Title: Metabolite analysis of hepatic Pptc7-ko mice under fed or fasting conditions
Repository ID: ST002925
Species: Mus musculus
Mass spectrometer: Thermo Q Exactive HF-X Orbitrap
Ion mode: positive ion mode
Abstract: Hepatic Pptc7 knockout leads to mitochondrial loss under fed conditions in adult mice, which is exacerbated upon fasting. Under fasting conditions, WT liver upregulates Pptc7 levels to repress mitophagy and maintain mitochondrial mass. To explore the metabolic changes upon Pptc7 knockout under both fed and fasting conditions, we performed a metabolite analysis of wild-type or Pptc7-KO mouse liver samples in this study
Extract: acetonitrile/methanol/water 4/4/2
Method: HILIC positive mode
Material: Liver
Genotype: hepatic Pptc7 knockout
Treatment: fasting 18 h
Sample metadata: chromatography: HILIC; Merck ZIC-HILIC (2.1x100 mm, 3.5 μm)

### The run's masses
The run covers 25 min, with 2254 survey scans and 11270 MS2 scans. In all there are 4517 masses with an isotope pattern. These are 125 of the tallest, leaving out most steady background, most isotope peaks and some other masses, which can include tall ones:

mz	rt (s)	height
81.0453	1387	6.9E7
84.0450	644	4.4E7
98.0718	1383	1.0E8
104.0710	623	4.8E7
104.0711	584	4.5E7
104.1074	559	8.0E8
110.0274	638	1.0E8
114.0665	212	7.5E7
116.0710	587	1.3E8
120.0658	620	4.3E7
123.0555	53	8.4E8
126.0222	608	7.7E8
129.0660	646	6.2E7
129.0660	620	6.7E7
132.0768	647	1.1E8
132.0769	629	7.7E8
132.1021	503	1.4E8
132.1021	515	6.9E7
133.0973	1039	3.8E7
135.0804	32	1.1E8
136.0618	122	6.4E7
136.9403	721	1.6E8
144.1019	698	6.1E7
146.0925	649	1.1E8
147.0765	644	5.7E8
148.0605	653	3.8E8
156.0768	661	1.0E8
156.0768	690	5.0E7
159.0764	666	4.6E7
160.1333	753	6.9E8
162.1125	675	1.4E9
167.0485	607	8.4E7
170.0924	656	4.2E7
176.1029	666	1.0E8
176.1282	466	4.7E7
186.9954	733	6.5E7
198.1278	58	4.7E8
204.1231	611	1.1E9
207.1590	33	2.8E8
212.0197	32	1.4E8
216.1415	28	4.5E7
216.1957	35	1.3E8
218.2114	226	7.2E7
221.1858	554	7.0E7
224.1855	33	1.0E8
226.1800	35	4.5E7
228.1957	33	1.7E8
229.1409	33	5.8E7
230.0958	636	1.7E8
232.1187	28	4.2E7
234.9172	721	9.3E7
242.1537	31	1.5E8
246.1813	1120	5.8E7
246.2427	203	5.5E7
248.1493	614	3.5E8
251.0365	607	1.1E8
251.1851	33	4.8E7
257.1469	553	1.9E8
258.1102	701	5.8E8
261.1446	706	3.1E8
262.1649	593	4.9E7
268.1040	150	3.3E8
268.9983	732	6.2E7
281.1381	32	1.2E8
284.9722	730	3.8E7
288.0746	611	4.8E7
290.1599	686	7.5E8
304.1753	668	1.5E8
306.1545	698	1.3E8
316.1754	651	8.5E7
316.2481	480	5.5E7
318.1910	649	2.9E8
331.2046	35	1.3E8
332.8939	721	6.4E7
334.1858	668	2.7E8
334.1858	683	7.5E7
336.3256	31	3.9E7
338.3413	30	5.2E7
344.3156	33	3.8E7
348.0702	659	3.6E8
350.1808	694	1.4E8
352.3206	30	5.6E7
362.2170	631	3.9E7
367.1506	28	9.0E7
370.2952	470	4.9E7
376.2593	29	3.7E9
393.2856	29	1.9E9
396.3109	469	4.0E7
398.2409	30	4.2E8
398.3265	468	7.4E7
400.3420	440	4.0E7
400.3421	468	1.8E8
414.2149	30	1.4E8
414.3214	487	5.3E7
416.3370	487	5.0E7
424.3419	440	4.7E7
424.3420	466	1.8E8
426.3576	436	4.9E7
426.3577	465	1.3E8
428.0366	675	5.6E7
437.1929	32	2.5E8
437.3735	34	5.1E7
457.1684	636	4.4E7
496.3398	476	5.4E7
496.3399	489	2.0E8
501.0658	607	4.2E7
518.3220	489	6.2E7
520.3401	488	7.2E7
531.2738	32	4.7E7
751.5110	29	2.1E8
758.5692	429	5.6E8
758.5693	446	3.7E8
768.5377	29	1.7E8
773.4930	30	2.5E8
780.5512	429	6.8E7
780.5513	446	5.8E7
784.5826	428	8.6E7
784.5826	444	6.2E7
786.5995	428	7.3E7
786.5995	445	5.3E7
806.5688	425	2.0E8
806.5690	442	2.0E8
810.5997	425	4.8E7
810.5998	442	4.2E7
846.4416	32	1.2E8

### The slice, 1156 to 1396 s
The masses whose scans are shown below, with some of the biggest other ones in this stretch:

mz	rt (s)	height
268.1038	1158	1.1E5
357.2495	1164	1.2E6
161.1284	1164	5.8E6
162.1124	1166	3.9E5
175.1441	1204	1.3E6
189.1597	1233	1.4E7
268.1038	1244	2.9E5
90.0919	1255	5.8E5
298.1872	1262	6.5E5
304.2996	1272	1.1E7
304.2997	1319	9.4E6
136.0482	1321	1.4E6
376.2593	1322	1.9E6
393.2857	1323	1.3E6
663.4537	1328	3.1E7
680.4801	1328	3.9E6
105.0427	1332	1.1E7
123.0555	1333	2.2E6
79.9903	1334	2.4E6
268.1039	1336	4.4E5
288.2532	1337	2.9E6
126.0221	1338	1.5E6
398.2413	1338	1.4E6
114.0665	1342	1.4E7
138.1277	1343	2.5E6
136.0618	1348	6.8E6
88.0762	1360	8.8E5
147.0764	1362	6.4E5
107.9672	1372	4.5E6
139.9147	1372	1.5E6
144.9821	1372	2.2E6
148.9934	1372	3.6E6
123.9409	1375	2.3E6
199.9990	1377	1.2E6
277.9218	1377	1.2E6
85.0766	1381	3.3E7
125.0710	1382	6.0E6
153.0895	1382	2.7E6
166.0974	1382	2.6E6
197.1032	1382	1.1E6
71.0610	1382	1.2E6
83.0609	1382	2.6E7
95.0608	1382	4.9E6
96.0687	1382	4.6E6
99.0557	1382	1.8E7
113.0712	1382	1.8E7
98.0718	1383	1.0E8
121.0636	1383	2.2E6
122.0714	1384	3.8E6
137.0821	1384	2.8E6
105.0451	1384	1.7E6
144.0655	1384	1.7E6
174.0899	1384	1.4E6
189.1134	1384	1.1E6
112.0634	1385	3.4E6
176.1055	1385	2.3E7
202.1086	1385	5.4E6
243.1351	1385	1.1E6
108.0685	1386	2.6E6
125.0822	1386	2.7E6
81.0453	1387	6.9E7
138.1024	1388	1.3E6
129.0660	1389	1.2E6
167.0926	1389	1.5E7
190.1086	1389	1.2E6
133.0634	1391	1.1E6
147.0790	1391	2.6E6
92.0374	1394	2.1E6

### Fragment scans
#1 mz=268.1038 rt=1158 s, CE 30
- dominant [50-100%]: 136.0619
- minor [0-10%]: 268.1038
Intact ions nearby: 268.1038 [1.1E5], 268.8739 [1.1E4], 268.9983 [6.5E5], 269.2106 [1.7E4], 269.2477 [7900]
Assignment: Likely formula C10H13N5O4 ([M+H]+, ion C10H14N5O4+). Class: Purine nucleosides.
Ranked candidates for C10H13N5O4 [M+H]+:
- Adenosine, Nc1ncnc2c1ncn2C1OC(CO)C(O)C1O, p=0.33
- 2-(hydroxymethyl)-5-(2-imino-1H-purin-9-yl)oxolane-3,4-diol, N=c1nc2c(c[nH]1)ncn2C1OC(CO)C(O)C1O, p=0.07
- 2-(6-aminopurin-9-yl)-5-methoxyoxolane-3,4-diol, COC1OC(n2cnc3c(N)ncnc32)C(O)C1O, p=0.04
- 2-(6-aminopurin-9-yl)oxane-3,4,5-triol, Nc1ncnc2c1ncn2C1OCC(O)C(O)C1O, p=0.03
- other, p=0.53

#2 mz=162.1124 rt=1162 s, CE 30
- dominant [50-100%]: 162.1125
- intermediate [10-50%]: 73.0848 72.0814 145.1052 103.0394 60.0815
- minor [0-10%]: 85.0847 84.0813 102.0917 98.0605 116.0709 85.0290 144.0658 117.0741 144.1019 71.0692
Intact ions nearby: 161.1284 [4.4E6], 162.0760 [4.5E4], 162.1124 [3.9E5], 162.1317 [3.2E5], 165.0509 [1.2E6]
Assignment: The ion is C7H16NO3+. The spectrum may be mixed.

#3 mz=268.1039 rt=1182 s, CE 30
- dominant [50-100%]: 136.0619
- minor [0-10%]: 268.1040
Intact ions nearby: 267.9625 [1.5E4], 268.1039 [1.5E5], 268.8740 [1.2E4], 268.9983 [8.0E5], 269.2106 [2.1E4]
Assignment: [M+H]+ of C10H13N5O4; a weak lead is Adenosine, Nc1ncnc2c1ncn2C1OC(CO)C(O)C1O or something close to it.
Ranked candidates for C10H13N5O4 [M+H]+:
- Adenosine, Nc1ncnc2c1ncn2C1OC(CO)C(O)C1O, p=0.32
- 2-(hydroxymethyl)-5-(2-imino-1H-purin-9-yl)oxolane-3,4-diol, N=c1nc2c(c[nH]1)ncn2C1OC(CO)C(O)C1O, p=0.05
- 2-(6-aminopurin-9-yl)-5-methoxyoxolane-3,4-diol, COC1OC(n2cnc3c(N)ncnc32)C(O)C1O, p=0.04
- 2-(6-aminopurin-9-yl)oxane-3,4,5-triol, Nc1ncnc2c1ncn2C1OCC(O)C(O)C1O, p=0.03
- other, p=0.56

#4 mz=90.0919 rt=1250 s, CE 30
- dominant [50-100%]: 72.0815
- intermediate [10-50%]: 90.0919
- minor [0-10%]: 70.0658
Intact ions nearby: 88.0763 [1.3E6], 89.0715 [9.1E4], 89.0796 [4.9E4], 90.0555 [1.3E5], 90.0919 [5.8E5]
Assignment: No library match. No formula scored well. Neutral losses: H2O to 72.0815. By mass alone: 72.0815 C4H10N+.

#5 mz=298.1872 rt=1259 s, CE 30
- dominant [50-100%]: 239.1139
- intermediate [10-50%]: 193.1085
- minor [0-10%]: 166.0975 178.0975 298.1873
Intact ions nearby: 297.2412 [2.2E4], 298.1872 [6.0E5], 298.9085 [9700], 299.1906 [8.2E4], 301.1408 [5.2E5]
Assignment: Tentative composition C13H24N5O3+.
Ranked candidates for C13H24N5O3 [M]+:
- Diphthamide, C[N+](C)(C)C(CCc1nc(CC(N)C(=O)O)c[nH]1)C(N)=O, p=0.26
- other, p=0.74

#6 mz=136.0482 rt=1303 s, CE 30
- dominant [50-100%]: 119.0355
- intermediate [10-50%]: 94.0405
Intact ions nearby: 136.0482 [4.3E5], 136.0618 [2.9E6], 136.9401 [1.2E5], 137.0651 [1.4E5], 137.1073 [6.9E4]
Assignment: The ion is C4H7N3NaO+. This ion alone may not settle the call. The spectrum may be mixed.

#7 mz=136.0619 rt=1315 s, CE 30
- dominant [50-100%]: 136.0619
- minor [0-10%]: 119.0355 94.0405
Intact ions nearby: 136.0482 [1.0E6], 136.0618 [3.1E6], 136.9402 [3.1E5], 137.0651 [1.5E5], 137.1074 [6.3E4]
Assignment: The ion is C5H6N5+.

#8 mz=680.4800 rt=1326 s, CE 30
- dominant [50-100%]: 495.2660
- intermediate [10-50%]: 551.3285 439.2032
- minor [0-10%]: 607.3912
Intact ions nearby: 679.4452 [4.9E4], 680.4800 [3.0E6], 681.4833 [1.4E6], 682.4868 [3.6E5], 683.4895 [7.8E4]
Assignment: [M+NH4]+ of C42H63O4P; a weak lead is Tris(2,4-di-tert-butylphenyl)phosphate, CC(C)(C)c1ccc(OP(=O)(Oc2ccc(C(C)(C)C)cc2C(C)(C)C)Oc2ccc(C(C)(C)C)cc2C(C)(C)C)c(C(C)(C)C)c1 or something close to it.
Ranked candidates for C42H63O4P [M+NH4]+:
- Tris(2,4-di-tert-butylphenyl)phosphate, CC(C)(C)c1ccc(OP(=O)(Oc2ccc(C(C)(C)C)cc2C(C)(C)C)Oc2ccc(C(C)(C)C)cc2C(C)(C)C)c(C(C)(C)C)c1, p=0.32
- other, p=0.68

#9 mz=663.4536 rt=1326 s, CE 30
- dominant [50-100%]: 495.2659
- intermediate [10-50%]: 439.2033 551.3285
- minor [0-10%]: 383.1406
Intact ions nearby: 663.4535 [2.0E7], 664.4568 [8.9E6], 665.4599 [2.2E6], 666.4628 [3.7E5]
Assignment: Likely Tris(2,4-di-tert-butylphenyl)phosphate, CC(C)(C)c1ccc(OP(=O)(Oc2ccc(C(C)(C)C)cc2C(C)(C)C)Oc2ccc(C(C)(C)C)cc2C(C)(C)C)c(C(C)(C)C)c1 or a close isomer (C42H63O4P, [M+H]+).
Ranked candidates for C42H63O4P [M+H]+:
- Tris(2,4-di-tert-butylphenyl)phosphate, CC(C)(C)c1ccc(OP(=O)(Oc2ccc(C(C)(C)C)cc2C(C)(C)C)Oc2ccc(C(C)(C)C)cc2C(C)(C)C)c(C(C)(C)C)c1, p=0.43
- tris(3,5-ditert-butylphenyl) phosphate, CC(C)(C)c1cc(OP(=O)(Oc2cc(C(C)(C)C)cc(C(C)(C)C)c2)Oc2cc(C(C)(C)C)cc(C(C)(C)C)c2)cc(C(C)(C)C)c1, p=0.03
- other, p=0.54

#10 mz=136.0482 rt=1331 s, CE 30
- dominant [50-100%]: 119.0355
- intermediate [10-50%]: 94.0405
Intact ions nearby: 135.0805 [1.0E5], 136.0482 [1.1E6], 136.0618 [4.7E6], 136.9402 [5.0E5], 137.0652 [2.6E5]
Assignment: The ion is C4H7N3NaO+. This ion alone may not settle the call. The spectrum may be mixed.

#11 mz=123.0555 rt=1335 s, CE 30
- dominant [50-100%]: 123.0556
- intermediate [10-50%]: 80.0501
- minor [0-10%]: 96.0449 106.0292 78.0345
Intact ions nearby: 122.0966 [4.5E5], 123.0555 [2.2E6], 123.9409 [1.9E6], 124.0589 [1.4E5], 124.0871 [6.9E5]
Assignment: [M+H]+ of C6H6N2O; best candidate, uncertain: Nicotinamide, NC(=O)c1cccnc1.
Ranked candidates for C6H6N2O [M+H]+:
- Nicotinamide, NC(=O)c1cccnc1, p=0.65
- other, p=0.35

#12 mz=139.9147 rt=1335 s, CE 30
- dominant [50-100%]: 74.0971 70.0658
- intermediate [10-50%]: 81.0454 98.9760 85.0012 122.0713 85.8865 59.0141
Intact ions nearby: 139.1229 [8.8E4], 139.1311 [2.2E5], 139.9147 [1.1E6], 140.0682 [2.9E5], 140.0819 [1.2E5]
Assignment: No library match. No formula scored well.

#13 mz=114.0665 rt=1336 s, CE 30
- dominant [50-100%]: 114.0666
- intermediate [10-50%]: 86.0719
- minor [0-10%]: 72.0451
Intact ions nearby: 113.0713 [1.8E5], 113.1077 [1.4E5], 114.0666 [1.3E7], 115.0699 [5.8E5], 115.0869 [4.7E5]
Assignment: [M+H]+ of C4H7N3O; a weak lead is Creatinine, CN1CC(=O)NC1=N or something close to it.
Ranked candidates for C4H7N3O [M+H]+:
- Creatinine, CN1CC(=O)NC1=N, p=0.34
- other, p=0.66

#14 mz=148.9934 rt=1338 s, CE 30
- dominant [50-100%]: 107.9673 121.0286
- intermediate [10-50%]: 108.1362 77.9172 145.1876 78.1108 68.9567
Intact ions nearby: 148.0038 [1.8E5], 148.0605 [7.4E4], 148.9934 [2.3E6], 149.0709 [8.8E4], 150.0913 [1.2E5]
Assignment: Likely inorganic or metal-containing ion. This scan alone may not settle the call.

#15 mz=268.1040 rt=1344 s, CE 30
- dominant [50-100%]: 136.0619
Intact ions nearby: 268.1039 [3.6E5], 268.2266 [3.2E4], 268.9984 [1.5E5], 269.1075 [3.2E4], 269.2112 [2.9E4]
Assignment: [M+H]+ of C10H13N5O4; best candidate, uncertain: Adenosine, Nc1ncnc2c1ncn2C1OC(CO)C(O)C1O.
Ranked candidates for C10H13N5O4 [M+H]+:
- Adenosine, Nc1ncnc2c1ncn2C1OC(CO)C(O)C1O, p=0.64
- other, p=0.36

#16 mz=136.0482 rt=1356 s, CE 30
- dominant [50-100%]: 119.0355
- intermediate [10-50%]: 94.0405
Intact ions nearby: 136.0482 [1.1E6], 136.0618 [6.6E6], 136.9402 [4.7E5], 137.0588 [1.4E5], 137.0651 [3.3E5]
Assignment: The ion is C4H7N3NaO+. This ion alone may not settle the call. The spectrum may be mixed.

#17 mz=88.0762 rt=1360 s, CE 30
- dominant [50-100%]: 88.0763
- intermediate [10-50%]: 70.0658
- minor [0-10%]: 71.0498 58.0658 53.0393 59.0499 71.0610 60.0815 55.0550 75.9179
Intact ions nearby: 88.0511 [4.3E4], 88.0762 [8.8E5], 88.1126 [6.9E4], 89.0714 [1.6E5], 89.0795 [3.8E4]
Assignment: Likely formula C4H9NO ([M+H]+, ion C4H10NO+).
Ranked candidates for C4H9NO [M+H]+:
- 2-methylazetidin-2-ol, CC1(O)CCN1, p=0.04
- 3-aminobut-3-en-2-ol, C=C(N)C(C)O, p=0.04
- 1-imino-2-methylpropan-2-ol, CC(C)(O)C=N, p=0.03
- other, p=0.89

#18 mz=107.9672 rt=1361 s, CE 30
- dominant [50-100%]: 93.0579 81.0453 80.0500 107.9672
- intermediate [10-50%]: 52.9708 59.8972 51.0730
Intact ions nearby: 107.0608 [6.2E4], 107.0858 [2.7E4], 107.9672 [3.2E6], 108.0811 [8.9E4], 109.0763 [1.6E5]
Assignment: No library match. No formula scored well.

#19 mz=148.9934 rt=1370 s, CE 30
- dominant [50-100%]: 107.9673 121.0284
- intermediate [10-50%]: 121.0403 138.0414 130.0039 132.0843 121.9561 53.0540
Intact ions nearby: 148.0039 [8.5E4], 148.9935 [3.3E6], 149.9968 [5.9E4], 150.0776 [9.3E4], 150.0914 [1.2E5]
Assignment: Likely inorganic or metal-containing ion. This scan alone may not settle the call.

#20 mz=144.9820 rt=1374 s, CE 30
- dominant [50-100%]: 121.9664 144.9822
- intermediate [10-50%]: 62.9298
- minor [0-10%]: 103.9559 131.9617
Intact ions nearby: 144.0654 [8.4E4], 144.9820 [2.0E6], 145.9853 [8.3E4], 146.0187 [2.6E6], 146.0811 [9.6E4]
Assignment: Likely inorganic or metal-containing ion.

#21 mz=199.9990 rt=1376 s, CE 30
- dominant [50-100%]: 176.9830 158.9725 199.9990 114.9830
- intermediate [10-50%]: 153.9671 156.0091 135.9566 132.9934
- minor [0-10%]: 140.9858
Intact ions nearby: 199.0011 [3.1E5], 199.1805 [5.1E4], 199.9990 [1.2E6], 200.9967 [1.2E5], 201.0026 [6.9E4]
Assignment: Likely inorganic or metal-containing ion.

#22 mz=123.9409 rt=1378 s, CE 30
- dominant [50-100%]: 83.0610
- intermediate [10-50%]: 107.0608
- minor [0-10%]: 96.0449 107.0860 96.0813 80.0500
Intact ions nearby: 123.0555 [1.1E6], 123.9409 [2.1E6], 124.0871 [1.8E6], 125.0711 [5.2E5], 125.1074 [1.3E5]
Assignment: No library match. No formula scored well.

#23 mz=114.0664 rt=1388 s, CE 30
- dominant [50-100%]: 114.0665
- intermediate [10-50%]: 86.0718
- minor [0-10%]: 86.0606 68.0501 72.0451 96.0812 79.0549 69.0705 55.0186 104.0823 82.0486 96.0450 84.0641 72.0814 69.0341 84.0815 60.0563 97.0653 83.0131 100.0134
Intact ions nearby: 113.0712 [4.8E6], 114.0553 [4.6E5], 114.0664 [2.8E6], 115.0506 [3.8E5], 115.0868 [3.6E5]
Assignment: Tentative composition C4H8N3O+. This scan alone may not settle the call.

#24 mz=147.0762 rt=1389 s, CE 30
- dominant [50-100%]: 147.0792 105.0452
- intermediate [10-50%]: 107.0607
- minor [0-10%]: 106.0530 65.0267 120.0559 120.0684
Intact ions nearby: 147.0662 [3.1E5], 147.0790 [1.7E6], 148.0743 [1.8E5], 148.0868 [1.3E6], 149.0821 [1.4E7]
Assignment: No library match. No formula scored well.

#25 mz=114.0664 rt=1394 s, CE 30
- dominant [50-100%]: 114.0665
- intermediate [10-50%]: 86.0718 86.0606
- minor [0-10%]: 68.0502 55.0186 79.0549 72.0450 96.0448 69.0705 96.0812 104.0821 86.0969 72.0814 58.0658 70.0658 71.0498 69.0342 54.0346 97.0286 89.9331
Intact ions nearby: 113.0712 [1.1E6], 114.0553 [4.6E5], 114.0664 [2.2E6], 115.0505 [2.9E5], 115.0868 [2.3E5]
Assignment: Tentative composition C4H8N3O+. Possibly formed in the source.

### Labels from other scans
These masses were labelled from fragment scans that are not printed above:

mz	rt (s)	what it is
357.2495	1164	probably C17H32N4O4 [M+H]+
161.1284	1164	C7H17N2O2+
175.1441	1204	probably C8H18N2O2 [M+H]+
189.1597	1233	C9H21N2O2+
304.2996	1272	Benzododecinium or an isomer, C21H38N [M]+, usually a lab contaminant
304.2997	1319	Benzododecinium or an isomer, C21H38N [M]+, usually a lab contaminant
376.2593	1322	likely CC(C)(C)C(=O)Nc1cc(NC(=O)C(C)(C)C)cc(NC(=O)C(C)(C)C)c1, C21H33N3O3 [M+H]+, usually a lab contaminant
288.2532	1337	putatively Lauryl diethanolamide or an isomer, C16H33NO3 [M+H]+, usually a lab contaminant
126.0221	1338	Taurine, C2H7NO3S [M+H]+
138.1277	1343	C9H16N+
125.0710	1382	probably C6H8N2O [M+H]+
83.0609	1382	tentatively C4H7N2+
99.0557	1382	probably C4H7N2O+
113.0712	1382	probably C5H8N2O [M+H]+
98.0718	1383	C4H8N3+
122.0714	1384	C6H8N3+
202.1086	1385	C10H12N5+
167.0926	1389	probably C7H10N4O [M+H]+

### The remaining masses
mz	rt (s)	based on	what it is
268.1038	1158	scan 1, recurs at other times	probably C10H13N5O4 [M+H]+ (perhaps background, or a peak's tail)
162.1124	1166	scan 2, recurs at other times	C7H16NO3+ (the spectrum may be mixed) (perhaps background, or a peak's tail)
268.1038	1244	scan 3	tentatively Adenosine or an isomer, C10H13N5O4 [M+H]+
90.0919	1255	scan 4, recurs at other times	not assigned (perhaps background, or a peak's tail)
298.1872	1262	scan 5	tentatively C13H24N5O3+
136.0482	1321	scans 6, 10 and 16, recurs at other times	probably C4H7N3NaO+ (the spectrum may be mixed) (perhaps background, or a peak's tail)
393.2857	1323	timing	probably [M+NH4]+ of the molecule that gives 376.2593 (C21H33N3O3), usually a lab contaminant
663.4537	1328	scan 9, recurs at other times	likely Tris(2,4-di-tert-butylphenyl)phosphate or an isomer, C42H63O4P [M+H]+, usually a lab contaminant (perhaps background, or a peak's tail)
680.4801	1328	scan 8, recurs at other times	tentatively Tris(2,4-di-tert-butylphenyl)phosphate or an isomer, C42H63O4P [M+NH4]+, usually a lab contaminant (perhaps background, or a peak's tail)
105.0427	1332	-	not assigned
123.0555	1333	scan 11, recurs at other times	tentatively Nicotinamide, C6H6N2O [M+H]+ (perhaps background, or a peak's tail)
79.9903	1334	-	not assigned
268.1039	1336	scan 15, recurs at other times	tentatively Adenosine, C10H13N5O4 [M+H]+ (perhaps background, or a peak's tail)
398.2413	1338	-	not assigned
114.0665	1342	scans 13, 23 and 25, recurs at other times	tentatively Creatinine or an isomer, C4H7N3O [M+H]+ (perhaps background, or a peak's tail)
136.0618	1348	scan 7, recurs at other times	C5H6N5+ (perhaps background, or a peak's tail)
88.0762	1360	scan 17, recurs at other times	probably C4H9NO [M+H]+ (perhaps background, or a peak's tail)
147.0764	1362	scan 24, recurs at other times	not assigned (perhaps background, or a peak's tail)
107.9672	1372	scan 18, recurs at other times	not assigned (perhaps background, or a peak's tail)
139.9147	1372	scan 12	not assigned
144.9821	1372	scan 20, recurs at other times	probably an inorganic or metal-containing ion (perhaps background, or a peak's tail)
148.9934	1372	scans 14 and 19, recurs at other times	probably an inorganic or metal-containing ion (perhaps background, or a peak's tail)
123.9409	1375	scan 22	not assigned
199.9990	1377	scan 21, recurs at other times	probably an inorganic or metal-containing ion (perhaps background, or a peak's tail)
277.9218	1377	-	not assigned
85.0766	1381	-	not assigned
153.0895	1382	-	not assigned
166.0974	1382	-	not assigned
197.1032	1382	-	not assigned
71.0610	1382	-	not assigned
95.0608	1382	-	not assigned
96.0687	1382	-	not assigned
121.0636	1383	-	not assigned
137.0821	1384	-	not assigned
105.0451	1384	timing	probably [M+H-NH3]+ of the molecule that gives 122.0714 (C6H7N3)
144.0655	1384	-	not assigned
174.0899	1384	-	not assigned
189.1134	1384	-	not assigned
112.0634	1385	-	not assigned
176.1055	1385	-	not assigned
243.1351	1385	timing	probably [2M+H]+ of the molecule that gives 122.0714 (C6H7N3)
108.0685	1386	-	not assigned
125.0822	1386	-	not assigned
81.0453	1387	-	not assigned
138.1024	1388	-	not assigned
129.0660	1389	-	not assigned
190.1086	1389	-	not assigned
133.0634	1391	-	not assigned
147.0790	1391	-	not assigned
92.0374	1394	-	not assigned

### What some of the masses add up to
- At 1322 s, 2 masses probably come from one molecule, likely CC(C)(C)C(=O)Nc1cc(NC(=O)C(C)(C)C)cc(NC(=O)C(C)(C)C)c1 (C21H33N3O3), usually a lab contaminant: 376.2593 [M+H]+ and 393.2857 [M+NH4]+.
- At 1384 s, 3 masses probably come from one molecule, C6H7N3: 122.0714 [M+H]+, 243.1351 [2M+H]+ and 105.0451 [M+H-NH3]+.